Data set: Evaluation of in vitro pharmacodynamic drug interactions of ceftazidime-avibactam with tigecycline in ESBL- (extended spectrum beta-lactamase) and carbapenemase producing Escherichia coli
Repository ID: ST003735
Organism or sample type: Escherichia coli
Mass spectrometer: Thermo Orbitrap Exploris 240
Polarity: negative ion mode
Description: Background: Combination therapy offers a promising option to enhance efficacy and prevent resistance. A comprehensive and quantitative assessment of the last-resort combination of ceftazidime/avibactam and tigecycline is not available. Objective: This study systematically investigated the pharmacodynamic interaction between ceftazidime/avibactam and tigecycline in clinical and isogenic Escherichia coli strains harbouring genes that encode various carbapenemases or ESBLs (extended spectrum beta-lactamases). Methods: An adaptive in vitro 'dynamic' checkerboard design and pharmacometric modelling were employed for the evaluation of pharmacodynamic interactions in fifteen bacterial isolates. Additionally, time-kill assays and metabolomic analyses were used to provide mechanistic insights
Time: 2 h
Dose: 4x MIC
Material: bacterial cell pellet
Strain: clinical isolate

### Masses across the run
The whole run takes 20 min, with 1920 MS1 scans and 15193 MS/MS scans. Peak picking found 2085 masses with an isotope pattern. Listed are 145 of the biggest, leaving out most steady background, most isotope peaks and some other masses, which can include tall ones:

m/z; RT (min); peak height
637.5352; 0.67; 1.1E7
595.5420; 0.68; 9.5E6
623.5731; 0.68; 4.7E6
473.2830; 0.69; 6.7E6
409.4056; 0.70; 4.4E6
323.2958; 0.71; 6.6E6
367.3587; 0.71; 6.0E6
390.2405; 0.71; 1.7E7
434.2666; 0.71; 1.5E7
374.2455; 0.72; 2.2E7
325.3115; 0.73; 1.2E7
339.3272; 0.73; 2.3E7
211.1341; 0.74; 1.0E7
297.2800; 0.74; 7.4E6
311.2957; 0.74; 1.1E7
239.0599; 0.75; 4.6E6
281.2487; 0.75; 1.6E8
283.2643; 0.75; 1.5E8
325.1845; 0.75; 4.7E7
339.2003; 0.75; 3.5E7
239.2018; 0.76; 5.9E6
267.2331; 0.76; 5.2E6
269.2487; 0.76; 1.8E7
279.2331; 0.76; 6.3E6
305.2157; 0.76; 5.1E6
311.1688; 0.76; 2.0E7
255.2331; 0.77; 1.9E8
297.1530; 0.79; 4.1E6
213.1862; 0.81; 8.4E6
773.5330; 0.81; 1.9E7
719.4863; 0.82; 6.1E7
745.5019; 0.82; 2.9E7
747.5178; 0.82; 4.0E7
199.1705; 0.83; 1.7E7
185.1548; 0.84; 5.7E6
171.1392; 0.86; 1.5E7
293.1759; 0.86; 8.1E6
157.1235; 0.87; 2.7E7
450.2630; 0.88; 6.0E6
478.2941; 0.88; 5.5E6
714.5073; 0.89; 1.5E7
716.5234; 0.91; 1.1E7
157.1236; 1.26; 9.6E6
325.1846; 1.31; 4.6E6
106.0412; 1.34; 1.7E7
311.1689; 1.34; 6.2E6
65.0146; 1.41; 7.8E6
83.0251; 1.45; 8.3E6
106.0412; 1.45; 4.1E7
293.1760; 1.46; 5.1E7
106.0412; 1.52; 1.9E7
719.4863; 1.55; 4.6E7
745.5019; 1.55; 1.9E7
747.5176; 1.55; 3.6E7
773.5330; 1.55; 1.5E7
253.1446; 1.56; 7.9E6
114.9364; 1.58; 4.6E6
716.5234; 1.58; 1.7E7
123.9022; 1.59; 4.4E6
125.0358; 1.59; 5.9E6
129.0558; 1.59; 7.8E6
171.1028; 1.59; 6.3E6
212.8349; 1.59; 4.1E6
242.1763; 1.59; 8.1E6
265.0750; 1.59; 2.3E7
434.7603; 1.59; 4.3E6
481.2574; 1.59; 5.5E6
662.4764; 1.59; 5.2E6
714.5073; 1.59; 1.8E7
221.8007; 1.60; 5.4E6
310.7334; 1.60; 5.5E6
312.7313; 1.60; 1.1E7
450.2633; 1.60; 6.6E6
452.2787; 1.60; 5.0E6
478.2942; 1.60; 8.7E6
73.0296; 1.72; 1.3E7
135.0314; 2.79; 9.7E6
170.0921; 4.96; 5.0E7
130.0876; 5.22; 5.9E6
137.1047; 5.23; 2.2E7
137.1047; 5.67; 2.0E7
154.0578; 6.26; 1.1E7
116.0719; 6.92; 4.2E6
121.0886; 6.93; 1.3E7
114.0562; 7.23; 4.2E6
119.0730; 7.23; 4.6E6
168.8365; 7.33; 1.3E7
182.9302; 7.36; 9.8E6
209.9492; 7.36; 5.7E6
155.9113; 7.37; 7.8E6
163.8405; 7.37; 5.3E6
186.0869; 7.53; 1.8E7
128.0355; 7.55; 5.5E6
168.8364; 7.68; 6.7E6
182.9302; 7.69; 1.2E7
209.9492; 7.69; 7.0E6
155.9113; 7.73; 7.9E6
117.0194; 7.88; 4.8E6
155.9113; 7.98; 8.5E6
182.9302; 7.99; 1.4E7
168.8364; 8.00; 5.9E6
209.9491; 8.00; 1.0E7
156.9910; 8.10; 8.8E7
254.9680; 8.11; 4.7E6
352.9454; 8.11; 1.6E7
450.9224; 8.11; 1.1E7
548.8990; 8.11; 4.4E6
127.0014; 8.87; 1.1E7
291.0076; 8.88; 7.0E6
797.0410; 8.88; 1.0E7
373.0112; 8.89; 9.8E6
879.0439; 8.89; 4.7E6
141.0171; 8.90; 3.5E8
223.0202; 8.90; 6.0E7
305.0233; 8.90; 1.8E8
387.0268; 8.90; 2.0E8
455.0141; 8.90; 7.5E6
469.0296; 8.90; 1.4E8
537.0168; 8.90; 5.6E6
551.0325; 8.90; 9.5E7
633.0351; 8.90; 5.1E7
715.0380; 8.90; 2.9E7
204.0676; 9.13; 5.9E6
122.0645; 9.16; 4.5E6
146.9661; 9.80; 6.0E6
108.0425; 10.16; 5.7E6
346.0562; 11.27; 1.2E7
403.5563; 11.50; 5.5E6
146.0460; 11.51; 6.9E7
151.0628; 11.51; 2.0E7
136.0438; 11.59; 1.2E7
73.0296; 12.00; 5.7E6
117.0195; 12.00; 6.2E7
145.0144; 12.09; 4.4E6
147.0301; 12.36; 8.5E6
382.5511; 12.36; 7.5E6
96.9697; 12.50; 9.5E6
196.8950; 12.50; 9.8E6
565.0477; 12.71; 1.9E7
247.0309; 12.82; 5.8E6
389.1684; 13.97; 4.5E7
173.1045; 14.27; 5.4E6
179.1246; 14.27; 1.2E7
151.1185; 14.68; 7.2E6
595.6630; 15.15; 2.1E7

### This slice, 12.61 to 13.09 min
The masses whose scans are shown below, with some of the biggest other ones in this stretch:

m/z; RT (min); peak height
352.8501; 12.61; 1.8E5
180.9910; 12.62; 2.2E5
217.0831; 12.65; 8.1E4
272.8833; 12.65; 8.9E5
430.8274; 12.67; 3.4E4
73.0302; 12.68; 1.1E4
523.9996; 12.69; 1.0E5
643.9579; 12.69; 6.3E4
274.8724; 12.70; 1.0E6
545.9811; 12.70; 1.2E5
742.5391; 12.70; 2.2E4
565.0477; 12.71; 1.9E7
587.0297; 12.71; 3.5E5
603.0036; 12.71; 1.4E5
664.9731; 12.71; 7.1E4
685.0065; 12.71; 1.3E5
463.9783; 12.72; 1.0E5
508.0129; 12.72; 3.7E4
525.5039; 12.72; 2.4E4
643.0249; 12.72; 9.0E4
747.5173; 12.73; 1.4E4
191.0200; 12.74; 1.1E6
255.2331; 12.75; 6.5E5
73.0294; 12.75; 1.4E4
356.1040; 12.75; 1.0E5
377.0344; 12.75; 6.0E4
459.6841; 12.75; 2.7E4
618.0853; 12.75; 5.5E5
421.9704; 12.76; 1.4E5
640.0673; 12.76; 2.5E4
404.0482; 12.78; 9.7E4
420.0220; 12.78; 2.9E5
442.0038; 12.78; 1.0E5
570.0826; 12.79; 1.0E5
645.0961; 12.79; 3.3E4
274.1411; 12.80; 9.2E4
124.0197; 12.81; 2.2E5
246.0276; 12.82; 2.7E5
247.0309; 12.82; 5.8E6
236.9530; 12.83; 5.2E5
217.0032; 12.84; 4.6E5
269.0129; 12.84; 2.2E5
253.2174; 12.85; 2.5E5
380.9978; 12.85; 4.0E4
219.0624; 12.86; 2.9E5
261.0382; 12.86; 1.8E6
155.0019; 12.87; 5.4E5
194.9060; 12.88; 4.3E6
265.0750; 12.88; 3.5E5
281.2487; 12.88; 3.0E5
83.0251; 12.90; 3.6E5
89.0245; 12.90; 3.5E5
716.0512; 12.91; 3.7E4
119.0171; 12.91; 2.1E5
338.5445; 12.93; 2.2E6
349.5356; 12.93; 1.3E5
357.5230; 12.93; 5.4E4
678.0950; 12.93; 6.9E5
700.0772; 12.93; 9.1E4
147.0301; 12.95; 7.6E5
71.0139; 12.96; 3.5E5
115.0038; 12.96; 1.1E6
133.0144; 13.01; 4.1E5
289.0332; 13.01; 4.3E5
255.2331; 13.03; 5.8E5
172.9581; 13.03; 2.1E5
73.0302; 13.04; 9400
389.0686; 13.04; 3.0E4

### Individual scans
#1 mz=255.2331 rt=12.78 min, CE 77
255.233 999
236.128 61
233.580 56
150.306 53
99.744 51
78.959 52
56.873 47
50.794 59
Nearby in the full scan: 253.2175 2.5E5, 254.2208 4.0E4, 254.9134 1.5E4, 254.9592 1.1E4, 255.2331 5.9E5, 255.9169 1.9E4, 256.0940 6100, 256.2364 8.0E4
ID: Composition C16H31O2-; not identified further. A better scan would help confirm this.

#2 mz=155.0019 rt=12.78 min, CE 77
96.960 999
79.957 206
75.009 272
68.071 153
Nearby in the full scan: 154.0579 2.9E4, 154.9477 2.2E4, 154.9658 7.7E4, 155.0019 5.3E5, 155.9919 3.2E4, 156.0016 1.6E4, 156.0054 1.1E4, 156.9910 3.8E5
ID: Likely formula C3H8O5S ([M-H]-, ion C3H7O5S-).
Peak formulas, by exact mass:
- 75.009 C2H3O3- loss of CH4O2S
- 96.960 HO4S- loss of C3H6O

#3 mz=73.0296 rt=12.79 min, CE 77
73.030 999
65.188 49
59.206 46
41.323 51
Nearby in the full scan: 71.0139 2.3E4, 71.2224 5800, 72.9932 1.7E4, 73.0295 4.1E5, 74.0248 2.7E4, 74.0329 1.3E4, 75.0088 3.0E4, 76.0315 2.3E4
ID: Composition C3H5O2-; not identified further. A better scan would help confirm this.

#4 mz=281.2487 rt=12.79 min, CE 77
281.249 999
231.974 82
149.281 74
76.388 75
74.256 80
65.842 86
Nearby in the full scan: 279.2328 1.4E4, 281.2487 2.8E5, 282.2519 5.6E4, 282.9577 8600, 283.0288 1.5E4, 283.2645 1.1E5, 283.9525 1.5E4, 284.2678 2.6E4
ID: Composition C18H33O2-; not identified further. A better scan would help confirm this.

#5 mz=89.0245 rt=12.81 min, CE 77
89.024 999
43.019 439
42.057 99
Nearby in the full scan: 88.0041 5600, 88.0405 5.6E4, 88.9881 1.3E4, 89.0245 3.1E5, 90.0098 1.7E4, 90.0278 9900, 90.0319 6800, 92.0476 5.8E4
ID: Composition C3H5O3-; not identified further. A better scan would help confirm this.
Peak formulas, by exact mass:
- 43.019 C2H3O- loss of CH2O2
- 89.024 C3H5O3- (precursor)

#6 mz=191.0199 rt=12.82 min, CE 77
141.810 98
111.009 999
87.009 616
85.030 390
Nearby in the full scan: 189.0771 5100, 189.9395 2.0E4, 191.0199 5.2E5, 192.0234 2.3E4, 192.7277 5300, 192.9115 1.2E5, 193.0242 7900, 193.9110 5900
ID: [M-H]- of C6H8O7; probably Citric acid, O=C(O)CC(O)(CC(=O)O)C(=O)O or a near isomer. Class: Carboxylic acids and derivatives.
Peak formulas, by exact mass:
- 85.030 C4H5O2- loss of C2H2O5
- 87.009 C3H3O3- loss of C3H4O4
- 111.009 C5H3O3- loss of CH4O4
Ranked candidates for C6H8O7 [M-H]-:
- Citric acid, O=C(O)CC(O)(CC(=O)O)C(=O)O 0.44
- other 0.56

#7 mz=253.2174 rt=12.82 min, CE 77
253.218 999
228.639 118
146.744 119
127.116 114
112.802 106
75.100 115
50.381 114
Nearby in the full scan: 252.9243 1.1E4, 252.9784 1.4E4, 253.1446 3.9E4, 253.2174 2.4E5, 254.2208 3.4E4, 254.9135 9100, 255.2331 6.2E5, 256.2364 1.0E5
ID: Composition C16H29O2-; not identified further. A better scan would help confirm this.

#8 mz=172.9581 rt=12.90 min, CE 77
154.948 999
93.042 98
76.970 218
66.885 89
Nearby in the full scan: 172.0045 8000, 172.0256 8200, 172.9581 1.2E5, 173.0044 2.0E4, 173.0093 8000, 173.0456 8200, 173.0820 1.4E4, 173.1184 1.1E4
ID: Reads as inorganic or metal-containing ion.

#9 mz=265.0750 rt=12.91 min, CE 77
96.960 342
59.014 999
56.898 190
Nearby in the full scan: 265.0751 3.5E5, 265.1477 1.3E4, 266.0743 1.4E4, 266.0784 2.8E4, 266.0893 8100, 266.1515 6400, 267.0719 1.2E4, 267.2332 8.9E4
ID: Best ion formula, uncertain: C10H17O6S-.
Peak formulas, by exact mass:
- 59.014 C2H3O2-
- 96.960 HO4S- loss of C10H16O2

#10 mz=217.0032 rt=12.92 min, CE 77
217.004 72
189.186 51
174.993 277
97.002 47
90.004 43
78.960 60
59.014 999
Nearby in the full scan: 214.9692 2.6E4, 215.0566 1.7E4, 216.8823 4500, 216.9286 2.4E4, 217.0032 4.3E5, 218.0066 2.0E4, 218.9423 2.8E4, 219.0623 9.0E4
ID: Formula candidates: C4H11O6P2- 0.16. Neutral losses: C2H2O to 174.993.

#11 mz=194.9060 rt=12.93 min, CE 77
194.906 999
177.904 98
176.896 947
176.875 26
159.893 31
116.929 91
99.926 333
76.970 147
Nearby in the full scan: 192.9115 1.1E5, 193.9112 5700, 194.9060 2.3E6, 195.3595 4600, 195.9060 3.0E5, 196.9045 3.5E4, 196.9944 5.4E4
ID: Reads as inorganic or metal-containing ion.

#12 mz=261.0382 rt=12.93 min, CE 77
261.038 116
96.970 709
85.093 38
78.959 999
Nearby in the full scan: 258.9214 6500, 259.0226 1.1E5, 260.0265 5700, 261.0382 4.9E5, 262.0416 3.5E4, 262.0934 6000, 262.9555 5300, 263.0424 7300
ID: [M-H]- of C6H15O9P; best candidate, uncertain: Sorbitol-6-phosphate, O=P(O)(O)OCC(O)C(O)C(O)C(O)CO. Class: Organic phosphoric acids and derivatives.
Peak formulas, by exact mass:
- 78.959 O3P- loss of C6H14O6
- 96.970 H2O4P- loss of C6H12O5
- 261.038 C6H14O9P- (precursor)
Ranked candidates:
- Sorbitol-6-phosphate, O=P(O)(O)OCC(O)C(O)C(O)C(O)CO as [M-H]- 0.57
- glucitol 3-phosphate, O=P(O)(O)OC(C(O)CO)C(O)C(O)CO as [M-H]- 0.06
- erythritol 4-phosphate, O=P(O)(O)OCC(O)C(O)CO as [M+CH3COO]- 0.03
- other 0.34

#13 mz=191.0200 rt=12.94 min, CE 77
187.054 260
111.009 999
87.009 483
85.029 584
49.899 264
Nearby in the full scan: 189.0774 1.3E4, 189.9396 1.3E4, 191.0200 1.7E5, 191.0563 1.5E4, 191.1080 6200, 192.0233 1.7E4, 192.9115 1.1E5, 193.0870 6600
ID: [M-H]- of C6H8O7; a weak lead is Citric acid, O=C(O)CC(O)(CC(=O)O)C(=O)O or something close to it.
Peak formulas, by exact mass:
- 85.029 C4H5O2- loss of C2H2O5
- 87.009 C3H3O3- loss of C3H4O4
- 111.009 C5H3O3- loss of CH4O4
Ranked candidates for C6H8O7 [M-H]-:
- Citric acid, O=C(O)CC(O)(CC(=O)O)C(=O)O 0.48
- 2-(dioxiran-3-ylmethyl)-2-hydroxybutanedioic acid, O=C(O)CC(O)(CC1OO1)C(=O)O 0.11
- Glucaro-1,4-lactone, O=C1OC(C(O)C(=O)O)C(O)C1O 0.05
- Isocitric acid, O=C(O)CC(C(=O)O)C(O)C(=O)O 0.04
- other 0.32

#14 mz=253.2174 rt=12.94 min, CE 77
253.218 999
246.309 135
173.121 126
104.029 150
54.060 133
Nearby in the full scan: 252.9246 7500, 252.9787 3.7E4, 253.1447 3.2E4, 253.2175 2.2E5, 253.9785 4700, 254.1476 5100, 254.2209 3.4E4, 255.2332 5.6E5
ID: Composition C16H29O2-; not identified further.

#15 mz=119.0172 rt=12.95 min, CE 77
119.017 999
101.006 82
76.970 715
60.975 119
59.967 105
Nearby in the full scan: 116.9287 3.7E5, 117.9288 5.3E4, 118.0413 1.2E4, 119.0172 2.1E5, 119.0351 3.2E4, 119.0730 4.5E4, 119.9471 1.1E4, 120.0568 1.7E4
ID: Best ion formula, uncertain: C4H7O2S-. Class: Sulfonyls.
Peak formulas, by exact mass:
- 60.975 CHOS- loss of C3H6O
- 76.970 CHO2S- loss of C3H6
- 101.006 C4H5OS- loss of H2O
- 119.017 C4H7O2S- (precursor)

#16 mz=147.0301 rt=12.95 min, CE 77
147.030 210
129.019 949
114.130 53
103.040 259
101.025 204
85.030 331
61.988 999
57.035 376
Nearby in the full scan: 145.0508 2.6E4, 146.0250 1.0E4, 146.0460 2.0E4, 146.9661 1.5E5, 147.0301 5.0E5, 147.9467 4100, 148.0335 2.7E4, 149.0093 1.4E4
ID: Composition C5H7O5-; not identified further. Class: Hydroxy acids and derivatives.
Peak formulas, by exact mass:
- 57.035 C3H5O- loss of C2H2O4
- 85.030 C4H5O2- loss of CH2O3
- 101.025 C4H5O3- loss of CH2O2
- 103.040 C4H7O3- loss of CO2
- 129.019 C5H5O4- loss of H2O
- 147.030 C5H7O5- (precursor)

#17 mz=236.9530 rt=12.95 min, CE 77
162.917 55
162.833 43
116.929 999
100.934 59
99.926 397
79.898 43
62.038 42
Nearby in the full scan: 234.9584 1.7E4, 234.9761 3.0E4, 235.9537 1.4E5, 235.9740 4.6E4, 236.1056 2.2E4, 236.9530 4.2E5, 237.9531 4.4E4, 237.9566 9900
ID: Reads as inorganic or metal-containing ion. A better scan would help confirm this.

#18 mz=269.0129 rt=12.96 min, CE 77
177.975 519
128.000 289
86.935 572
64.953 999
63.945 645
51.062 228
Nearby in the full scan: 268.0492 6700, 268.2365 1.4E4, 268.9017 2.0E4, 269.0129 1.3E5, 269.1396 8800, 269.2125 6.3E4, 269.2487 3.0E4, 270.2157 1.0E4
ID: Reads as inorganic or metal-containing ion.

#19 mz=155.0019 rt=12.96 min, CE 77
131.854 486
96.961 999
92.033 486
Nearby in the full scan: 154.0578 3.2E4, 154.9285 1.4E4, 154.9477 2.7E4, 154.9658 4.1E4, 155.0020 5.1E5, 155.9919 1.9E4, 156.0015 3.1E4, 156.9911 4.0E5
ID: Likely formula C3H8O5S ([M-H]-, ion C3H7O5S-).
Peak formulas, by exact mass:
- 96.961 HO4S- loss of C3H6O

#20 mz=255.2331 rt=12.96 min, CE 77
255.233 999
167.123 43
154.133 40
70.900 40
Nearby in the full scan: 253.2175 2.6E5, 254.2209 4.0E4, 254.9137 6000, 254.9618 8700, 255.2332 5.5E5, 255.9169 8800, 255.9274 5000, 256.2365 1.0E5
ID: Composition C16H31O2-; not identified further.

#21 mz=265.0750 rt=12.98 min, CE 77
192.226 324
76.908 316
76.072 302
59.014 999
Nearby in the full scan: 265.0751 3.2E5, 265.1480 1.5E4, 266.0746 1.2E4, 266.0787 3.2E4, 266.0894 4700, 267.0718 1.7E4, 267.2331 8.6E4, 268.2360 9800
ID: Likely formula C10H18O6S ([M-H]-, ion C10H17O6S-). A better scan would help confirm this.
Peak formulas, by exact mass:
- 59.014 C2H3O2-

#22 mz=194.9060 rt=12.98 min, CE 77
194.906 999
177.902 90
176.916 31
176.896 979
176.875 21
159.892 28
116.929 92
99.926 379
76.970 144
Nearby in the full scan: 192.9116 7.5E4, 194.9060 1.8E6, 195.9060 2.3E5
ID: Reads as inorganic or metal-containing ion.

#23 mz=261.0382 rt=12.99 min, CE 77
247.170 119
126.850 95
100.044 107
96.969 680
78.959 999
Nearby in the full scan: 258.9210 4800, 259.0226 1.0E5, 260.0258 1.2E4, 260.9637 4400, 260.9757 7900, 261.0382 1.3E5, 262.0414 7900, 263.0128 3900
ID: Composition C6H14O9P-; not identified further.
Peak formulas, by exact mass:
- 78.959 O3P- loss of C6H14O6
- 96.969 H2O4P- loss of C6H12O5

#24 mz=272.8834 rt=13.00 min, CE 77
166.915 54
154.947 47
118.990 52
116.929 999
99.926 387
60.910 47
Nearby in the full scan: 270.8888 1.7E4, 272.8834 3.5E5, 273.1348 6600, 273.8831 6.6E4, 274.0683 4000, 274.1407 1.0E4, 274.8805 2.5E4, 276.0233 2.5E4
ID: Reads as inorganic or metal-containing ion.

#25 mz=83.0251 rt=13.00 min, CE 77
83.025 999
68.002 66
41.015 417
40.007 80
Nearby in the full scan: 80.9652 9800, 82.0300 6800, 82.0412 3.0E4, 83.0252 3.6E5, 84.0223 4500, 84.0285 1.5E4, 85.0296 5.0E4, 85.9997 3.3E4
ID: Likely formula C3H4N2O ([M-H]-, ion C3H3N2O-).
Peak formulas, by exact mass:
- 68.002 C2N2O-•
- 83.025 C3H3N2O- (precursor)
Ranked candidates for C3H4N2O [M-H]-:
- N-cyanoacetamide, CC(=O)NC#N 0.43
- other 0.57

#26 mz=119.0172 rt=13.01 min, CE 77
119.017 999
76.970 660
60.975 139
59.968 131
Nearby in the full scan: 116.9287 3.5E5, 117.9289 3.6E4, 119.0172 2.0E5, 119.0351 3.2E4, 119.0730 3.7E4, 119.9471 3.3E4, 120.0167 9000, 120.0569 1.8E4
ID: Best ion formula, uncertain: C4H7O2S-. Class: Sulfonyls.
Peak formulas, by exact mass:
- 60.975 CHOS- loss of C3H6O
- 76.970 CHO2S- loss of C3H6
- 119.017 C4H7O2S- (precursor)

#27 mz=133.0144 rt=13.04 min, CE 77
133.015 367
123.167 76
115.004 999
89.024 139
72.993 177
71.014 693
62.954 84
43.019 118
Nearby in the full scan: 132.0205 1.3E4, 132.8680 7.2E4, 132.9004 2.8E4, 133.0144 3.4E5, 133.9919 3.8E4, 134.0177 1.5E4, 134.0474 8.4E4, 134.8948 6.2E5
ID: C4H6O5, seen as [M-H]-. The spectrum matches Malic acid, O=C(O)CC(O)C(=O)O (MSI level 2). Belongs to Organic acids and derivatives > Hydroxy acids and derivatives.
Peak formulas, by exact mass:
- 43.019 C2H3O- loss of C2H2O4
- 71.014 C3H3O2- loss of CH2O3
- 72.993 C2HO3- loss of C2H4O2
- 89.024 C3H5O3- loss of CO2
- 115.004 C4H3O4- loss of H2O
- 133.015 C4H5O5- (precursor)

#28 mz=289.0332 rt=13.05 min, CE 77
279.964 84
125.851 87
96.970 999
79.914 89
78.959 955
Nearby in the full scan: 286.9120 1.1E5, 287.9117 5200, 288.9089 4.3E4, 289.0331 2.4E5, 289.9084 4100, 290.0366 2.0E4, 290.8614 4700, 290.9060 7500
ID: Likely formula C7H15O10P ([M-H]-, ion C7H14O10P-).
Peak formulas, by exact mass:
- 78.959 O3P-
- 96.970 H2O4P- loss of C7H12O6
Ranked candidates:
- glycero-manno-heptose 7-phosphate, O=P(O)(O)OCC(O)C1OC(O)C(O)C(O)C1O as [M-H]- 0.34
- Sedoheptulose 7-phosphate, O=C(CO)C(O)C(O)C(O)C(O)COP(=O)(O)O as [M-H]- 0.07
- glycero-manno-heptose 1-phosphate, O=P(O)(O)OC1OC(C(O)CO)C(O)C(O)C1O as [M-H]- 0.05
- Ribulose 5-phosphate, O=C(CO)C(O)C(O)COP(=O)(O)O as [M+CH3COO]- 0.04
- other 0.50

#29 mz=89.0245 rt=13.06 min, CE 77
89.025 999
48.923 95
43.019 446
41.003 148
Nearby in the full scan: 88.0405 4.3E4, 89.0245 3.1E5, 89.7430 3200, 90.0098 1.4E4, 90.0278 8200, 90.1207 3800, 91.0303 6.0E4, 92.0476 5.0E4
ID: Composition C3H5O3-; not identified further.
Peak formulas, by exact mass:
- 41.003 C2HO- loss of CH4O2
- 43.019 C2H3O- loss of CH2O2
- 89.025 C3H5O3- (precursor)

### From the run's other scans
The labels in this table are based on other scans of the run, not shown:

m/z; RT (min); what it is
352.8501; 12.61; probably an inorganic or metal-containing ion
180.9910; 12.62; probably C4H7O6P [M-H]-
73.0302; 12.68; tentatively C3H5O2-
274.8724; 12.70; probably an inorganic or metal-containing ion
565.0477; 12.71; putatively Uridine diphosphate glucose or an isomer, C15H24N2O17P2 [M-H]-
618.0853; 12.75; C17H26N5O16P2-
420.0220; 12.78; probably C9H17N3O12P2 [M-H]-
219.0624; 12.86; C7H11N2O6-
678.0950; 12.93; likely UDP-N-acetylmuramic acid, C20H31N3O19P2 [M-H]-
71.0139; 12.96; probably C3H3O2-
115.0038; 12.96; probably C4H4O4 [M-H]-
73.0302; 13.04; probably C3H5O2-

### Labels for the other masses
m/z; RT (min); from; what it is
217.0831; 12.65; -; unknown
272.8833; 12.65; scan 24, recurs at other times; probably an inorganic or metal-containing ion (perhaps background, or a peak's tail)
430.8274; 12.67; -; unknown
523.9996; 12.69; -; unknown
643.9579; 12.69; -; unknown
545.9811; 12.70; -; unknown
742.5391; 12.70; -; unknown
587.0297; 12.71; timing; probably [M+Na-2H]- of the molecule that gives 565.0477 (putatively Uridine diphosphate glucose or an isomer)
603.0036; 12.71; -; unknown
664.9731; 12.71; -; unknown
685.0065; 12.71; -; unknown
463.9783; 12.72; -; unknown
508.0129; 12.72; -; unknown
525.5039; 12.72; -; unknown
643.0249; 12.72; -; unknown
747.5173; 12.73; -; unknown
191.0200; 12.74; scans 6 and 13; likely Citric acid or an isomer, C6H8O7 [M-H]-
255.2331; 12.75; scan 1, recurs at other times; probably C16H31O2- (perhaps background, or a peak's tail)
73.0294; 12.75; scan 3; probably C3H5O2-
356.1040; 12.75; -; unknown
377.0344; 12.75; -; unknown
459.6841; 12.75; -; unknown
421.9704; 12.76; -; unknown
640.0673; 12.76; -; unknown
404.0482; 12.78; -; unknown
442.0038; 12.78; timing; probably [M+Na-2H]- of the molecule that gives 420.0220 (C9H17N3O12P2)
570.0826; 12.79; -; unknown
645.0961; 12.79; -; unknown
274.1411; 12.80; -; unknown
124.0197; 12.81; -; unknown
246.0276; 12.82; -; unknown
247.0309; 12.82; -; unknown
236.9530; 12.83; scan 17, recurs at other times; probably an inorganic or metal-containing ion (perhaps background, or a peak's tail)
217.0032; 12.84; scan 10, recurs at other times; unknown (perhaps background, or a peak's tail)
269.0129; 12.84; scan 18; probably an inorganic or metal-containing ion
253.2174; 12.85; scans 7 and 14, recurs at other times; probably C16H29O2- (perhaps background, or a peak's tail)
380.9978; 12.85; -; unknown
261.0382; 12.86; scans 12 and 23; tentatively Sorbitol-6-phosphate, C6H15O9P [M-H]-
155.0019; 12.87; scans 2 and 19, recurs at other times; probably C3H8O5S [M-H]- (perhaps background, or a peak's tail)
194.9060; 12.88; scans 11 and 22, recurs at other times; probably an inorganic or metal-containing ion (perhaps background, or a peak's tail)
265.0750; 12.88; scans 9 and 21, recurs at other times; probably C10H18O6S [M-H]- (perhaps background, or a peak's tail)
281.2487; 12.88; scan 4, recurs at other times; probably C18H33O2- (perhaps background, or a peak's tail)
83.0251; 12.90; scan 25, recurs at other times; probably C3H4N2O [M-H]- (perhaps background, or a peak's tail)
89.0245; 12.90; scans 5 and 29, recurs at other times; probably C3H5O3- (perhaps background, or a peak's tail)
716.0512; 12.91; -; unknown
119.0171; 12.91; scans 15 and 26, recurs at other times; tentatively C4H7O2S- (perhaps background, or a peak's tail)
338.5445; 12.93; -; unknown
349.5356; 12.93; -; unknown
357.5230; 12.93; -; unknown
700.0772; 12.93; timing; probably [M+Na-2H]- of the molecule that gives 678.0950 (likely UDP-N-acetylmuramic acid)
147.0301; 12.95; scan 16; C5H7O5-
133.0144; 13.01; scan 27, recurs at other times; putatively Malic acid, C4H6O5 [M-H]- (perhaps background, or a peak's tail)
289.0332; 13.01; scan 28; probably C7H15O10P [M-H]-
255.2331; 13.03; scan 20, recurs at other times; probably C16H31O2- (perhaps background, or a peak's tail)
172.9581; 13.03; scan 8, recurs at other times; probably an inorganic or metal-containing ion (perhaps background, or a peak's tail)
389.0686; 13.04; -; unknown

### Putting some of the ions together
- At 12.71 min, 2 masses probably come from one molecule, putatively Uridine diphosphate glucose or an isomer (C15H24N2O17P2): 565.0477 [M-H]- and 587.0297 [M+Na-2H]-.
- At 12.78 min, 2 masses probably come from one molecule, C9H17N3O12P2: 420.0220 [M-H]- and 442.0038 [M+Na-2H]-.
- At 12.93 min, 2 masses probably come from one molecule, likely UDP-N-acetylmuramic acid (C20H31N3O19P2): 678.0950 [M-H]- and 700.0772 [M+Na-2H]-.